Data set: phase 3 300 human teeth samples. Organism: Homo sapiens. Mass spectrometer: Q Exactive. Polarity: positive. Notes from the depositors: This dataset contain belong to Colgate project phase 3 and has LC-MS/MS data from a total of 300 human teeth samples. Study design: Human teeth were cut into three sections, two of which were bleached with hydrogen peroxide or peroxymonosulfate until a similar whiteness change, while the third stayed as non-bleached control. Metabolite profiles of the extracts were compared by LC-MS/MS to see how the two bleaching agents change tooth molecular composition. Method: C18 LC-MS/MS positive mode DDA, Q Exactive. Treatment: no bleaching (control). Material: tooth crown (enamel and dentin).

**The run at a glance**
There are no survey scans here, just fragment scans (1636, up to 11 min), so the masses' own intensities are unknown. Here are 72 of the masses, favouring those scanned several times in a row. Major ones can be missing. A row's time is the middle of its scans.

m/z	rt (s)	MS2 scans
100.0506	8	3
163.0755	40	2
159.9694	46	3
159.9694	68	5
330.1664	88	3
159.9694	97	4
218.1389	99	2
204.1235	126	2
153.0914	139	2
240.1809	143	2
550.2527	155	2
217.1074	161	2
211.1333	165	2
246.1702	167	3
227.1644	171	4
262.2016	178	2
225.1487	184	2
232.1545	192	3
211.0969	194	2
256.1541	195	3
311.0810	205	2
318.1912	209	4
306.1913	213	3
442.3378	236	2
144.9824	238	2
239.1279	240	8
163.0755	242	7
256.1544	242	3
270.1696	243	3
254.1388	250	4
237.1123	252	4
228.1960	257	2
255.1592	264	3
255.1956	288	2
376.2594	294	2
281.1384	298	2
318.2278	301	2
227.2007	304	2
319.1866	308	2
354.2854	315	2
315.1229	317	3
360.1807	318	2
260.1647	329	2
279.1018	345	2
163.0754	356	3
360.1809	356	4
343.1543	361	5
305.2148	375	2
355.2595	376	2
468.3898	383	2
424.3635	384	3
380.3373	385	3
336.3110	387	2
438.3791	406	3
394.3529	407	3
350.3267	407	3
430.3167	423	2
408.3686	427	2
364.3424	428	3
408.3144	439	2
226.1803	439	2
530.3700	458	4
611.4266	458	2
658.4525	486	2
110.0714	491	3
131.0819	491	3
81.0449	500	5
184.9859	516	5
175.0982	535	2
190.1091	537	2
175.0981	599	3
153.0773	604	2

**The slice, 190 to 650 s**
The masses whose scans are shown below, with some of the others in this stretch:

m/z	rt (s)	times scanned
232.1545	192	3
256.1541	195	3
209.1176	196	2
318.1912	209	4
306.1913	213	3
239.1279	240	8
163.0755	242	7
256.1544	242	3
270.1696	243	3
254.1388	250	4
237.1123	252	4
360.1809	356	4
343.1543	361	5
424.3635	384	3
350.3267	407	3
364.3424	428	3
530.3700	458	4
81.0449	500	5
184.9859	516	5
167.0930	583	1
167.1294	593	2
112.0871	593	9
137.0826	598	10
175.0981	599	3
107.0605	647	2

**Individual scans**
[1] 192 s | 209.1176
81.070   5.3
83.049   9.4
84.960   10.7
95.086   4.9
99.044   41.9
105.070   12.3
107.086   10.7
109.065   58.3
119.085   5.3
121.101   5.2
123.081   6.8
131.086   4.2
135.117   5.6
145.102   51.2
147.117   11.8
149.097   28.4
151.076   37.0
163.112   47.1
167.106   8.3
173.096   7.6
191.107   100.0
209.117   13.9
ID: The ion is C12H17O3+.
Fragment ions:
- 209.117 C12H17O3+ precursor
- 191.107 C12H15O2+ loss of H2O
- 173.096 C12H13O+ loss of 2 H2O
- 167.106 C10H15O2+ loss of C2H2O
- 163.112 C11H15O+ loss of CH2O2
- 151.076 C9H11O2+ loss of C3H6O
- 149.097 C10H13O+ loss of C2H4O2
- 147.117 C11H15+ loss of CH2O3
- 145.102 C11H13+ loss of CH2O2 + H2O
- 135.117 C10H15+ loss of C2H2O3
- 131.086 C10H11+ loss of C2H6O3
- 123.081 C8H11O+ loss of C4H6O2
- 121.101 C9H13+ loss of C3H4O3
- 119.085 C9H11+ loss of C3H6O3
- 109.065 C7H9O+
- 107.086 C8H11+
- 105.070 C8H9+
- 99.044 C5H7O2+
- 95.086 C7H11+
- 83.049 C5H7O+
- 81.070 C6H9+

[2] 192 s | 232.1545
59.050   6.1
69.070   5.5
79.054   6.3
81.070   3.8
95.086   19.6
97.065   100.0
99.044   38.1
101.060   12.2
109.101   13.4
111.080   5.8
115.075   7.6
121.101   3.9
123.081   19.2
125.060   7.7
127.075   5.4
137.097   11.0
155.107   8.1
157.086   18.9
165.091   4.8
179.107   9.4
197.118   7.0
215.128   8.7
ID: The ion is C11H22NO4+.
Fragment ions:
- 215.128 C11H19O4+ loss of NH3
- 197.118 C11H17O3+ loss of H2O + NH3
- 179.107 C11H15O2+ loss of 2 H2O + NH3
- 165.091 C10H13O2+
- 157.086 C8H13O3+ loss of C3H9NO
- 155.107 C9H15O2+ loss of C2H7NO2
- 137.097 C9H13O+
- 127.075 C7H11O2+
- 125.060 C7H9O2+
- 123.081 C8H11O+
- 115.075 C6H11O2+
- 111.080 C7H11O+
- 109.101 C8H13+
- 101.060 C5H9O2+
- 99.044 C5H7O2+
- 97.065 C6H9O+
- 95.086 C7H11+
- 79.054 C6H7+
- 69.070 C5H9+
- 59.050 C3H7O+

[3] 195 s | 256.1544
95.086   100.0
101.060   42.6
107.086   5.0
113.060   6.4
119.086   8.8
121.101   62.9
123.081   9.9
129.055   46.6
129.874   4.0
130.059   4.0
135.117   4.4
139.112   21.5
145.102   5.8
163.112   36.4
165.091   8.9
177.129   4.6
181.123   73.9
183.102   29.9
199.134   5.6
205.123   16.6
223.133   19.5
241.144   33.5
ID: The ion is C13H22NO4+.
Fragment ions:
- 199.134 C11H19O3+ loss of C2H3NO
- 183.102 C10H15O3+ loss of C3H7NO
- 181.123 C11H17O2+ loss of C2H5NO2
- 165.091 C10H13O2+ loss of C3H9NO2
- 163.112 C11H15O+ loss of C2H7NO3
- 145.102 C11H13+
- 139.112 C9H15O+
- 135.117 C10H15+
- 129.055 C6H9O3+
- 123.081 C8H11O+
- 121.101 C9H13+
- 119.086 C9H11+
- 113.060 C6H9O2+
- 107.086 C8H11+
- 101.060 C5H9O2+
- 95.086 C7H11+

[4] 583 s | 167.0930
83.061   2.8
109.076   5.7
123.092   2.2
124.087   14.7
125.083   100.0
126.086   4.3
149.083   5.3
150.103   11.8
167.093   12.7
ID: The ion is C7H11N4O+.
Fragment ions:
- 167.093 C7H11N4O+ precursor
- 149.083 C7H9N4+ loss of H2O
- 125.083 C5H9N4+ loss of C2H2O
- 124.087 C6H10N3+ loss of HNCO
- 109.076 C6H9N2+ loss of CH2N2O

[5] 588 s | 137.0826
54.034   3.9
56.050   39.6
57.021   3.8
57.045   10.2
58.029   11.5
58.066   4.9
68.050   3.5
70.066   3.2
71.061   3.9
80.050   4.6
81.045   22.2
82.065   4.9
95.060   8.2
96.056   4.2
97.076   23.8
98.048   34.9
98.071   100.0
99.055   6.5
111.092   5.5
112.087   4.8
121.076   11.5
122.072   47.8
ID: The ion is C6H9N4+.
Fragment ions:
- 98.071 C4H8N3+ loss of C2HN
- 97.076 C5H9N2+ loss of CN2
- 96.056 C4H6N3+ loss of C2H3N
- 95.060 C5H7N2+ loss of CH2N2
- 82.065 C5H8N+ loss of CHN3
- 81.045 C4H5N2+ loss of C2H4N2
- 80.050 C5H6N+ loss of CH3N3
- 57.045 C2H5N2+ loss of C4H4N2
- 56.050 C3H6N+ loss of C3H3N3

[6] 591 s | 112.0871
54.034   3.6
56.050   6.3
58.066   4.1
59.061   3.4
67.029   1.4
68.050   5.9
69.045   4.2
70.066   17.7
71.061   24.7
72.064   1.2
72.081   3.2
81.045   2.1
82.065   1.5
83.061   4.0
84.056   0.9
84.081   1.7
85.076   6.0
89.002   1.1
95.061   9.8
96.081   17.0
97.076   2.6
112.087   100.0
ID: The ion is C5H10N3+.
Fragment ions:
- 112.087 C5H10N3+ precursor
- 95.061 C5H7N2+ loss of NH3
- 85.076 C4H9N2+ loss of HCN
- 83.061 C4H7N2+ loss of CH3N
- 81.045 C4H5N2+ loss of CH5N
- 72.081 C4H10N+ loss of CN2
- 71.061 C3H7N2+ loss of C2H3N
- 70.066 C4H8N+ loss of CH2N2
- 69.045 C3H5N2+ loss of C2H5N
- 68.050 C4H6N+ loss of CH4N2
- 67.029 C3H3N2+ loss of C2H7N
- 59.061 C2H7N2+ loss of C3H3N
- 58.066 C3H8N+ loss of C2H2N2
- 56.050 C3H6N+ loss of C2H4N2
- 54.034 C3H4N+ loss of C2H6N2

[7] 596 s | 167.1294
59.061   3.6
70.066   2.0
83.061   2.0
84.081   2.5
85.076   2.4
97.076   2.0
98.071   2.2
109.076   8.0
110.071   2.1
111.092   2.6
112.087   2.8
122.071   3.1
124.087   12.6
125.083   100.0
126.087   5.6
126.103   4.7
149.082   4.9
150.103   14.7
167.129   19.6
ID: Ion C8H15N4+, likely [M+H]+ of C8H14N4; structure open.
Fragment ions:
- 167.129 C8H15N4+ precursor
- 150.103 C8H12N3+ loss of NH3
- 126.103 C6H12N3+ loss of C2H3N
- 125.083 C5H9N4+ loss of C3H6
- 124.087 C6H10N3+ loss of C2H5N
- 109.076 C6H9N2+ loss of C2H6N2

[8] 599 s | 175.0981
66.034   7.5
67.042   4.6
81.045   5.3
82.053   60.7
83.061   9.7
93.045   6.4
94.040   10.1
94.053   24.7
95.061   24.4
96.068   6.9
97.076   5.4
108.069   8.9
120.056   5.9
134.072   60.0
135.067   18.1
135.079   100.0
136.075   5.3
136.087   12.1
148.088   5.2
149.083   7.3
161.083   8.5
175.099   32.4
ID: The ion is C9H11N4+.
Fragment ions:
- 175.099 C9H11N4+ precursor
- 161.083 C8H9N4+ loss of CH2
- 149.083 C7H9N4+ loss of C2H2
- 148.088 C8H10N3+ loss of HCN
- 136.087 C7H10N3+ loss of C2HN
- 135.079 C7H9N3+•
- 135.067 C6H7N4+ loss of C3H4
- 134.072 C7H8N3+ loss of C2H3N
- 120.056 C6H6N3+ loss of C3H5N
- 97.076 C5H9N2+ loss of C4H2N2
- 95.061 C5H7N2+ loss of C4H4N2
- 94.053 C5H6N2+•
- 94.040 C4H4N3+ loss of C5H7N
- 93.045 C5H5N2+ loss of C4H6N2
- 83.061 C4H7N2+ loss of C5H4N2
- 81.045 C4H5N2+ loss of C5H6N2
- 66.034 C4H4N+

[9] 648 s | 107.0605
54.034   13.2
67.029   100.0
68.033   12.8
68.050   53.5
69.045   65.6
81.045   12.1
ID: Ion formula probably C6H7N2+.
Fragment ions:
- 81.045 C4H5N2+ loss of C2H2
- 69.045 C3H5N2+ loss of C3H2
- 68.050 C4H6N+ loss of C2HN
- 67.029 C3H3N2+ loss of C3H4
- 54.034 C3H4N+ loss of C3H3N

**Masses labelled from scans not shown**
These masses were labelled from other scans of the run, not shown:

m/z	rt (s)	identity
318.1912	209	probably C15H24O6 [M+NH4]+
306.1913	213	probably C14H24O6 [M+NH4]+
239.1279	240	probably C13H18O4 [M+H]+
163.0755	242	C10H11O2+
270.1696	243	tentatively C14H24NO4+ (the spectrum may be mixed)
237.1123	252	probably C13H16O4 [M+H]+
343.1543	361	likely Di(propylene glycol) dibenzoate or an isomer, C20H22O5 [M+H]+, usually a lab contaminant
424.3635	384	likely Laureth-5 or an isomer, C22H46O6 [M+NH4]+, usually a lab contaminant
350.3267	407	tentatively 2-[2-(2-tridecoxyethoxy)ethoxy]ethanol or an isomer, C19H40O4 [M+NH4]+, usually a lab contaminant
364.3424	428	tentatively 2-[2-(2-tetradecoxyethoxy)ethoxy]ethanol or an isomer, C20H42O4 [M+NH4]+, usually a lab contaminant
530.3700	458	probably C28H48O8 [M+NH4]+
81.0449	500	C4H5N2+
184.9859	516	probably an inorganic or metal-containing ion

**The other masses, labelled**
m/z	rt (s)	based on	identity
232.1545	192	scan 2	C11H22NO4+
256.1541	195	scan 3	C13H22NO4+
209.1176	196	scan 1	C12H17O3+
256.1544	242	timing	probably [M+NH4]+ of the molecule that gives 239.1279 (C13H18O4)
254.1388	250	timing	probably [M+NH4]+ of the molecule that gives 237.1123 (C13H16O4)
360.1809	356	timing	probably [M+NH4]+ of the molecule that gives 343.1543 (likely Di(propylene glycol) dibenzoate or an isomer), usually a lab contaminant
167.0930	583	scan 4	C7H11N4O+
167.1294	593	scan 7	probably C8H14N4 [M+H]+
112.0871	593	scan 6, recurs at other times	C5H10N3+ (perhaps background, or a peak's tail)
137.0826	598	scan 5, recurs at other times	C6H9N4+ (perhaps background, or a peak's tail)
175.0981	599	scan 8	C9H11N4+
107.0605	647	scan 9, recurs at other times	tentatively C6H7N2+ (perhaps background, or a peak's tail)

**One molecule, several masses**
- At 240 s, 2 masses probably come from one molecule, C13H18O4: 239.1279 [M+H]+ and 256.1544 [M+NH4]+.
- At 252 s, 2 masses probably come from one molecule, C13H16O4: 237.1123 [M+H]+ and 254.1388 [M+NH4]+.
- At 361 s, 2 masses probably come from one molecule, likely Di(propylene glycol) dibenzoate or an isomer (C20H22O5), usually a lab contaminant: 343.1543 [M+H]+ and 360.1809 [M+NH4]+.